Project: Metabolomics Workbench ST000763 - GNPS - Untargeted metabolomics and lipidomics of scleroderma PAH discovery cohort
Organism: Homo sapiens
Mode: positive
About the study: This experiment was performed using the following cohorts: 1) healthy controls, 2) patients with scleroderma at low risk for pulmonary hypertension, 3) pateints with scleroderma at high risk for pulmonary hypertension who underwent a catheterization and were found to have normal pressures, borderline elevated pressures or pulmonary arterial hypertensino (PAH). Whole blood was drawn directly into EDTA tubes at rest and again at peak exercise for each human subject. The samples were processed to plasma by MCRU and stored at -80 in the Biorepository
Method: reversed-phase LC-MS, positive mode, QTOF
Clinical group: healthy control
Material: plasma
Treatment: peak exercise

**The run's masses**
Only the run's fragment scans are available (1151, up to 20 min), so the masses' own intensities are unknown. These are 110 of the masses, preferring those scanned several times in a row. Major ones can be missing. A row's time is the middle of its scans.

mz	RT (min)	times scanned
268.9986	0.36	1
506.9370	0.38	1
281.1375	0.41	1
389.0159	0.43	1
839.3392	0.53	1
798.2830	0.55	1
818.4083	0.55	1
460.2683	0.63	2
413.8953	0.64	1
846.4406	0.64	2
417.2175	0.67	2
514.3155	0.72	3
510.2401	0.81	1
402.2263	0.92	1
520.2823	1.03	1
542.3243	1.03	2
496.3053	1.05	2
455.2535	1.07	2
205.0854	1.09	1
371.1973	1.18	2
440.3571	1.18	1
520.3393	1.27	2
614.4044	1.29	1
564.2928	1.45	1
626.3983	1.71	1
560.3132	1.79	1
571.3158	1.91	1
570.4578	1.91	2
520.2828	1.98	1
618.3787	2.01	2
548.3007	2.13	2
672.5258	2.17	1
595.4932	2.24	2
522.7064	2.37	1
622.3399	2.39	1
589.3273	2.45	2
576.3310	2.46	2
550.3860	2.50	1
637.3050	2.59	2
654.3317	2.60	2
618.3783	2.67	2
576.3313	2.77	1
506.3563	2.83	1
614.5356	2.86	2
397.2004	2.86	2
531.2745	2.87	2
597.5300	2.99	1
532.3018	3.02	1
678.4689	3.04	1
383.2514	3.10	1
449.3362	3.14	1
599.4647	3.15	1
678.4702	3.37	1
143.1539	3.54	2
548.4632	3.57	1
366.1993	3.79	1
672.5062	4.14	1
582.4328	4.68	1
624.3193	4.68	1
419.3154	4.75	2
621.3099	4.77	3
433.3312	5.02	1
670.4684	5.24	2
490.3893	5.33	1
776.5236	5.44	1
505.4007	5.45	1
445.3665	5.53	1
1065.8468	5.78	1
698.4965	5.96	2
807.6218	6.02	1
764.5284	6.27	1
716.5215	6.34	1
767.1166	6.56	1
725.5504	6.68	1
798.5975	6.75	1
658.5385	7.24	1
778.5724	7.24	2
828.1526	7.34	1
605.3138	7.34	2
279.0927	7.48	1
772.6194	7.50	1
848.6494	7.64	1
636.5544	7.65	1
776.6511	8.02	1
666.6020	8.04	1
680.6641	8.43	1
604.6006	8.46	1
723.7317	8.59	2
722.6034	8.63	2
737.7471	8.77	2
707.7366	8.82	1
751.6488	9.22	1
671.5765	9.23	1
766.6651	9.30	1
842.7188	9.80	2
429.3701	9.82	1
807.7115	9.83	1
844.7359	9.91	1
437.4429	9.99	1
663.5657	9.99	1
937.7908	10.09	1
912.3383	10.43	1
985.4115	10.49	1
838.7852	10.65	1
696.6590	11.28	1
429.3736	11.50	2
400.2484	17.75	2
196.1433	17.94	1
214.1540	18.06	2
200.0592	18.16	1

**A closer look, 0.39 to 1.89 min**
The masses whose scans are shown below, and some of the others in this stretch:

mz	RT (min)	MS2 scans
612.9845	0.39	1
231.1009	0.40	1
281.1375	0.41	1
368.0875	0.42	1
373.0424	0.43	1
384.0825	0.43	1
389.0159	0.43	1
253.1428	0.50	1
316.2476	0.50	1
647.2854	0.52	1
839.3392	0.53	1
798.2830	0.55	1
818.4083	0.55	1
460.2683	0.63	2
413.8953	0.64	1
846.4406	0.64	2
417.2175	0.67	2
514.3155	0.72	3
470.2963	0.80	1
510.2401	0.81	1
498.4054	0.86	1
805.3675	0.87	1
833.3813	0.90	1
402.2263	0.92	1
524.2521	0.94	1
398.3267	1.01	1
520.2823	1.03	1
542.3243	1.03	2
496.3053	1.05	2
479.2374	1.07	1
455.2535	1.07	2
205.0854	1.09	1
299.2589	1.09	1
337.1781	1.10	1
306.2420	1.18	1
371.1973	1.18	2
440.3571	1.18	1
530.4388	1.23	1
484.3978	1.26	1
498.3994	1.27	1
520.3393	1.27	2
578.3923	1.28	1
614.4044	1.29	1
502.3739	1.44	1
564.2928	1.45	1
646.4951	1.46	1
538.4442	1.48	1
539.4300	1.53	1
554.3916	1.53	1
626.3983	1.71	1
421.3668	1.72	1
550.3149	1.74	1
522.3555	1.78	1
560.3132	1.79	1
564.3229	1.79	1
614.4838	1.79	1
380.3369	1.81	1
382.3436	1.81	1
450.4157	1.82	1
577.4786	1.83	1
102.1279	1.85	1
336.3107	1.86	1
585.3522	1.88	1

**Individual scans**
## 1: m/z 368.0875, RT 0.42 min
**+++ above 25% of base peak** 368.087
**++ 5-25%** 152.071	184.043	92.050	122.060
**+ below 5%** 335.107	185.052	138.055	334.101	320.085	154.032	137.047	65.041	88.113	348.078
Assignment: [M+H]+ of Pantoprazole sulfide (C16H15F2N3O3S); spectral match. C(F)(F)Oc1ccc2[nH]c(SCc3nccc(OC)c3OC)nc2c1.
Peaks: 65.041 C2H6FO+ | 122.060 C7H8NO+ | 138.055 C7H8NO2+ (piece *c1nccc(OC)c1OC) | 152.071 C8H10NO2+ (piece *Cc1nccc(OC)c1OC) | 320.085 C15H12F2N3O3+ | 334.101 C16H14F2N3O3+ | 368.087 C16H16F2N3O3S+ (precursor)

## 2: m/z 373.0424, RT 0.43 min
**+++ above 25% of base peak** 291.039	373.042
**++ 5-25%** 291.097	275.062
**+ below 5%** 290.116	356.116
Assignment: Ion formula C16H12F2N2NaO3S+; adduct and structure open. This ion alone may not settle the call.

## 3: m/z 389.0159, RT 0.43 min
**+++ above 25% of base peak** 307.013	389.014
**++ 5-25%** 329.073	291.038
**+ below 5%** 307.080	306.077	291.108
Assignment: Ion formula C16H12F2KN2O3S+; adduct and structure open. This ion alone may not settle the call.
Peaks: 291.038 C15H12KN2S+ | 389.014 C16H12F2KN2O3S+ (precursor)

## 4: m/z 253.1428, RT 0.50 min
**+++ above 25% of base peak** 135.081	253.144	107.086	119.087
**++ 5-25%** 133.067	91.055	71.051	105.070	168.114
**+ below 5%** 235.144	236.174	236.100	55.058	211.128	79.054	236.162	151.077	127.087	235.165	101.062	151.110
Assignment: Ion C14H21O4+, likely [M+H]+ of C14H20O4; structure open. Likely class: Benzene and substituted derivatives.
Peaks: 91.055 C7H7+ | 105.070 C8H9+ | 107.086 C8H11+ | 119.087 C9H11+ | 135.081 C9H11O+ | 253.144 C14H21O4+ (precursor)
Possible structures for C14H20O4 [M+H]+ (probability): Cc1ccc(C2OCC(CO)(CO)CO2)cc1C, p=0.40 | other, p=0.60

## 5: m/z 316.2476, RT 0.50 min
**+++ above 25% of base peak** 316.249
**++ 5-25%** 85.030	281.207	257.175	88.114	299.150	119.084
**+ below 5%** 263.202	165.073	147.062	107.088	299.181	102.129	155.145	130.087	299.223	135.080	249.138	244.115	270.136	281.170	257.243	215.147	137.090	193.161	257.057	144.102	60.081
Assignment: Lipid: CAR 10:0 (C17H33NO4, [M+H]+).
Peaks: 60.081 C3H10N+ | 102.129 C6H16N+ | 130.087 C6H12NO2+ | 135.080 C9H11O+ | 144.102 C7H14NO2+ | 257.175 C14H25O4+ | 263.202 C17H27O2+ | 299.223 C17H31O4+ | 316.249 C17H34NO4+ (precursor)

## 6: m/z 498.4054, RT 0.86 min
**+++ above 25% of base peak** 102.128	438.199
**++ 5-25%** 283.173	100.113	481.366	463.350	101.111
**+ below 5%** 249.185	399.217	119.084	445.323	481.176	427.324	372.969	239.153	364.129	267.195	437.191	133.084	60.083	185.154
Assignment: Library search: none. Formula: undetermined. Low-mass fragments fit 102.128 C6H16N+, 100.113 C6H14N+.

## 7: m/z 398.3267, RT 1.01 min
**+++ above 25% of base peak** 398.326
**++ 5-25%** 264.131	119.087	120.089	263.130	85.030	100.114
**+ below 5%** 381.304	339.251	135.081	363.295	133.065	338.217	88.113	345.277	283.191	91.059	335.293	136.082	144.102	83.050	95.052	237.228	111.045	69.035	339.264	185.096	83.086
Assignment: Fragments are those of a acylcarnitine. Mass fits CAR 16:1, C23H43NO4, as [M+H]+.
Peaks: 69.035 C4H5O+ | 83.050 C5H7O+ | 83.086 C6H11+ | 85.030 C4H5O2+ | 88.113 C5H14N+ | 111.045 C6H7O2+ | 119.087 C9H11+ | 133.065 C9H9O+ | 135.081 C9H11O+ | 144.102 C7H14NO2+ | 185.096 C13H13O+ | 283.191 C16H27O4+ | 335.293 C22H39O2+ | 339.251 C20H35O4+ | 345.277 C23H37O2+ | 398.326 C23H44NO4+ (precursor)

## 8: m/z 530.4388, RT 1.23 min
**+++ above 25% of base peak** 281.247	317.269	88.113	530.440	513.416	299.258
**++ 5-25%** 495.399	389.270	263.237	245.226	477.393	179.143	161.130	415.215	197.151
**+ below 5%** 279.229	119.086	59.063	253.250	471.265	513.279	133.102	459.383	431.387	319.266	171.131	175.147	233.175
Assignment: Ion formula C30H60NO6+; adduct and structure open.
Peaks: 119.086 C9H11+ | 179.143 C12H19O+ | 245.226 C18H29+ | 263.237 C18H31O+ | 281.247 C18H33O2+ | 299.258 C18H35O3+ | 317.269 C18H37O4+ | 477.393 C30H53O4+ | 513.416 C30H57O6+ | 530.440 C30H60NO6+ (precursor)

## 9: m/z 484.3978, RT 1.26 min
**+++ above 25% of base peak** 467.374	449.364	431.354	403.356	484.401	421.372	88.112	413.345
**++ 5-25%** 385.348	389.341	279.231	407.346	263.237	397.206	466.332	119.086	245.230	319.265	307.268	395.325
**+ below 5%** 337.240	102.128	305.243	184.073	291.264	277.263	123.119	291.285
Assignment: Best ion formula, uncertain: C28H54NO5+.
Peaks: 119.086 C9H11+ | 263.237 C18H31O+ | 279.231 C18H31O2+ | 385.348 C27H45O+ | 389.341 C26H45O2+ | 403.356 C27H47O2+ | 413.345 C28H45O2+ | 421.372 C27H49O3+ | 431.354 C28H47O3+ | 449.364 C28H49O4+ | 467.374 C28H51O5+ | 484.401 C28H54NO5+ (precursor)

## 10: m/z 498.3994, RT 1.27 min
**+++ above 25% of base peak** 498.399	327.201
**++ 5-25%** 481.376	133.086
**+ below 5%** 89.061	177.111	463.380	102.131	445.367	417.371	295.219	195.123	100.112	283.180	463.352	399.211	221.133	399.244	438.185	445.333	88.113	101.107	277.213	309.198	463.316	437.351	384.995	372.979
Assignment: Ion C25H56NO8+, likely [M+NH4]+ of C25H52O8; structure open.
Peaks: 89.061 C4H9O2+ | 133.086 C6H13O3+ | 195.123 C8H19O5+ | 327.201 C14H31O8+ | 481.376 C25H53O8+ | 498.399 C25H56NO8+ (precursor)

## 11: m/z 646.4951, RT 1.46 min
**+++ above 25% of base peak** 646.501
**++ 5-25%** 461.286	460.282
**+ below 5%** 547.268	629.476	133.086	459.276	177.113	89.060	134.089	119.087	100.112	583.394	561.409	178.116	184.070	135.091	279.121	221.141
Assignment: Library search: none. Formula: undetermined. Low-mass fragments fit 119.087 C9H11+, 100.112 C6H14N+, 89.060 C4H9O2+.

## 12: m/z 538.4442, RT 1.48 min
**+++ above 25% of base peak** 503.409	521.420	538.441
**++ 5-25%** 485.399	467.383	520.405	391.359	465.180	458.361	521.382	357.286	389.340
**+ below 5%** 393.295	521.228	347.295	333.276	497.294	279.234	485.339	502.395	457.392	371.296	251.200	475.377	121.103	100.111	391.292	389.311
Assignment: Ion C32H60NO5+, likely [M+NH4]+ of C32H56O5; structure open.
Peaks: 389.340 C26H45O2+ | 391.359 C26H47O2+ | 458.361 C29H48NO3+ | 485.399 C32H53O3+ | 503.409 C32H55O4+ | 521.420 C32H57O5+

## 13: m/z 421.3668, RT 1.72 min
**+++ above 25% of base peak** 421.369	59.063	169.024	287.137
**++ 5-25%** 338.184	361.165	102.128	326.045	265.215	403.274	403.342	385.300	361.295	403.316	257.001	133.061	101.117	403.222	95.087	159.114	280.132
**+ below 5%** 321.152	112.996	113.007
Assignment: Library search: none. Formula: undetermined. Low-mass fragments fit 169.024 C6H5N2O4+, 102.128 C6H16N+.

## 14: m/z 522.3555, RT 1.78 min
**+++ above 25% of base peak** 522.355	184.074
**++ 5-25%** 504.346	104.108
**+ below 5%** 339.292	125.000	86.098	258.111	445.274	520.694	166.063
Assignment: Level 3: LPC 18:1 | C26H52NO7P | [M+H]+. Double-bond position and branching are not determined.
Peaks: 104.108 C5H14NO+ | 125.000 C2H6O4P+ | 184.074 C5H15NO4P+ | 339.292 C21H39O3+ | 504.346 C26H51NO6P+ | 522.355 C26H53NO7P+ (precursor)

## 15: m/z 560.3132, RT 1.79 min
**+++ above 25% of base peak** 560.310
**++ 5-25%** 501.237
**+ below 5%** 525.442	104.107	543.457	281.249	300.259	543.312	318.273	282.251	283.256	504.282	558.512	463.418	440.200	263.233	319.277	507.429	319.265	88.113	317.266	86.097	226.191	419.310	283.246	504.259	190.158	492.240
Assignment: Elutes with scan 14, and together they fit one molecule, C26H52NO7P, as [M+H]+ there and [M+K]+ here. Tentatively the lipid LPC 18:1 (C26H52NO7P, [M+K]+). A better scan would help confirm this.
Peaks: 86.097 C5H12N+ | 88.113 C5H14N+ | 104.107 C5H14NO+ | 190.158 C13H20N+ | 281.249 C18H33O2+ | 319.265 C21H35O2+ | 501.237 C23H43KO7P+ | 504.282 C23H48KNO6P+ | 560.310 C26H52KNO7P+ (precursor)

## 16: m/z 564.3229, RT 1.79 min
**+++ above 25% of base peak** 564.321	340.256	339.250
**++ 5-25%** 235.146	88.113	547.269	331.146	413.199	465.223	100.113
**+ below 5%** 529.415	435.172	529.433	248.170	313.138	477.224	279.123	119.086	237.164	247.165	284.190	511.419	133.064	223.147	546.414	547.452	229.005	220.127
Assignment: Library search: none. Formula: undetermined. Low-mass fragments fit 119.086 C9H11+, 100.113 C6H14N+, 88.113 C5H14N+.

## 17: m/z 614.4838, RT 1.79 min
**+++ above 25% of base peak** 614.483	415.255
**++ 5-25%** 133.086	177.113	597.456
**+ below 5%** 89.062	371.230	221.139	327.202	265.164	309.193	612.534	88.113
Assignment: Ion C31H68NO10+, likely [M+NH4]+ of C31H64O10; structure open.
Peaks: 133.086 C6H13O3+ | 177.113 C8H17O4+ | 221.139 C10H21O5+ | 327.202 C14H31O8+ | 371.230 C16H35O9+ | 415.255 C18H39O10+ | 597.456 C31H65O10+ | 614.483 C31H68NO10+ (precursor)
Possible structures for C31H64O10 [M+NH4]+ (probability): CCCCCCCCCCCCCOCCOCCOCCOCCOCCOCCOCCOCCOCCO, p=0.05 | CCCCCCCC(CCCCC)OCCOCCOCCOCCOCCOCCOCCOCCOCCO, p=0.05 | CCCCCCCCCCCC(C)OCCOCCOCCOCCOCCOCCOCCOCCOCCO (in silico), p=0.03 | other, p=0.87

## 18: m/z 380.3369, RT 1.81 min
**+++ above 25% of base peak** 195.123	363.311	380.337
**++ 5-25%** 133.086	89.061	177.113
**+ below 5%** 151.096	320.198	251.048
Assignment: [M+NH4]+ of C20H42O5; probably 3,6,9,12-Tetraoxatetracosan-1-ol, CCCCCCCCCCCCOCCOCCOCCOCCO or a near isomer.
Peaks: 151.096 C6H15O4+ | 195.123 C8H19O5+ | 363.311 C20H43O5+ | 380.337 C20H46NO5+ (precursor)

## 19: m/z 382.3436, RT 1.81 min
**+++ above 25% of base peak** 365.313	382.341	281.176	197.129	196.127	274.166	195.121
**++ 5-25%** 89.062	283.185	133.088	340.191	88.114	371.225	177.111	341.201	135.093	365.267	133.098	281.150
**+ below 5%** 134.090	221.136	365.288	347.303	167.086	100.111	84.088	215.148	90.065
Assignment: Best ion formula, uncertain: C20H46NO5+. The selected precursor is its M+2 isotope peak.

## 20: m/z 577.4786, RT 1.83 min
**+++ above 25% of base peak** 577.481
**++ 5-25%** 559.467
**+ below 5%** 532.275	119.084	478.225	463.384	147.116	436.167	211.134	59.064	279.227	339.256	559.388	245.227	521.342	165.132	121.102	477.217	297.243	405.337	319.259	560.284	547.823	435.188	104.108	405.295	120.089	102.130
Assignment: Best ion formula, uncertain: C36H65O5+. A better scan would help confirm this.

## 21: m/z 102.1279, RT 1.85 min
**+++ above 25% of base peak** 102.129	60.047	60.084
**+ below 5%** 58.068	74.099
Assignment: Best ion formula, uncertain: C6H16N+. May be an in-source fragment.

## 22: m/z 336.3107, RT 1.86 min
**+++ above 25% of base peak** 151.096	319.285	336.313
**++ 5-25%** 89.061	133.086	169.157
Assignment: [M+NH4]+ of C18H38O4; probably Triethylene Glycol Monododecyl Ether, CCCCCCCCCCCCOCCOCCOCCO or a near isomer.
Peaks: 151.096 C6H15O4+ | 319.285 C18H39O4+ | 336.313 C18H42NO4+ (precursor)

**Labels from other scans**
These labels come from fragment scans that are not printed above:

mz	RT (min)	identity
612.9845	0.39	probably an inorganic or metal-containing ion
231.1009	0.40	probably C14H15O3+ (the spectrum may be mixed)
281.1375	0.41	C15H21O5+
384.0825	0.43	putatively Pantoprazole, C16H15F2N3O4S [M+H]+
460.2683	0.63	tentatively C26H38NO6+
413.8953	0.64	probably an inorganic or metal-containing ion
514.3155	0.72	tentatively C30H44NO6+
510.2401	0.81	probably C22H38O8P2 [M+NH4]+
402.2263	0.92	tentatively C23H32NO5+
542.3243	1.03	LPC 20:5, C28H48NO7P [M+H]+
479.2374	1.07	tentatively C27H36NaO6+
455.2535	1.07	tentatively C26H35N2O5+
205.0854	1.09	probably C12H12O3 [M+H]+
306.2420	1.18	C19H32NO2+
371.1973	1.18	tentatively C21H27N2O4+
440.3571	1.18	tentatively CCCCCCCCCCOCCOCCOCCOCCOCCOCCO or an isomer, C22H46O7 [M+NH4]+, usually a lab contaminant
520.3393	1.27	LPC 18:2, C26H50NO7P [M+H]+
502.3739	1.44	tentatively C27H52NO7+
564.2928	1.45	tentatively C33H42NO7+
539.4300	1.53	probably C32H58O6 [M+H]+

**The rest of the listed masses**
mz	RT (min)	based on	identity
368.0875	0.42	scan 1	putatively Pantoprazole sulfide, C16H15F2N3O3S [M+H]+
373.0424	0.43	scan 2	probably C16H12F2N2NaO3S+
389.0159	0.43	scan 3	probably C16H12F2KN2O3S+
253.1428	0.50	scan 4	probably C14H20O4 [M+H]+
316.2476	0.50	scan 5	CAR 10:0, C17H33NO4 [M+H]+
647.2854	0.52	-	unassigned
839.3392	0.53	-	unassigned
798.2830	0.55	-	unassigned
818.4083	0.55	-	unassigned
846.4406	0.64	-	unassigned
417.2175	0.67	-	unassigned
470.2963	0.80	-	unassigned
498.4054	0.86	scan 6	unassigned
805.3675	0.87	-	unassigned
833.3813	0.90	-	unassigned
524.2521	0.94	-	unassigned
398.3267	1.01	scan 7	CAR 16:1, C23H43NO4 [M+H]+
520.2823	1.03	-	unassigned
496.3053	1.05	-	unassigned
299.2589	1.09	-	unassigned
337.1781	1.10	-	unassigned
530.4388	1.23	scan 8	C30H60NO6+
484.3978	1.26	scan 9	tentatively C28H54NO5+
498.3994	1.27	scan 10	probably C25H52O8 [M+NH4]+
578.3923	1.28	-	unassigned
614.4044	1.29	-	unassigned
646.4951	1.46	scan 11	unassigned
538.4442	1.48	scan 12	probably C32H56O5 [M+NH4]+
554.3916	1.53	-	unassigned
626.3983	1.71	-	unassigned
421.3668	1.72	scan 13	unassigned
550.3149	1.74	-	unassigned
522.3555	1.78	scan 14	LPC 18:1, C26H52NO7P [M+H]+
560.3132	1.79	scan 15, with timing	probably [M+K]+ of the molecule that gives 522.3555 (LPC 18:1)
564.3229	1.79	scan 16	unassigned
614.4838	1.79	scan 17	probably C31H64O10 [M+NH4]+, in a PEG-type series, so probably a contaminant
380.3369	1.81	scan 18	likely 3,6,9,12-Tetraoxatetracosan-1-ol or an isomer, C20H42O5 [M+NH4]+, usually a lab contaminant
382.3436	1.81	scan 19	perhaps an isotope peak of C20H46NO5+
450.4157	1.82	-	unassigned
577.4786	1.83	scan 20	tentatively C36H65O5+
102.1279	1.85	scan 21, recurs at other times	tentatively C6H16N+ (perhaps background, or a peak's tail)
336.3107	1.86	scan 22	likely Triethylene Glycol Monododecyl Ether or an isomer, C18H38O4 [M+NH4]+, usually a lab contaminant
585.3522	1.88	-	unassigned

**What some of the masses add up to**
- At 1.78 min, 2 masses probably come from one molecule, LPC 18:1 (C26H52NO7P): 522.3555 [M+H]+ and 560.3132 [M+K]+.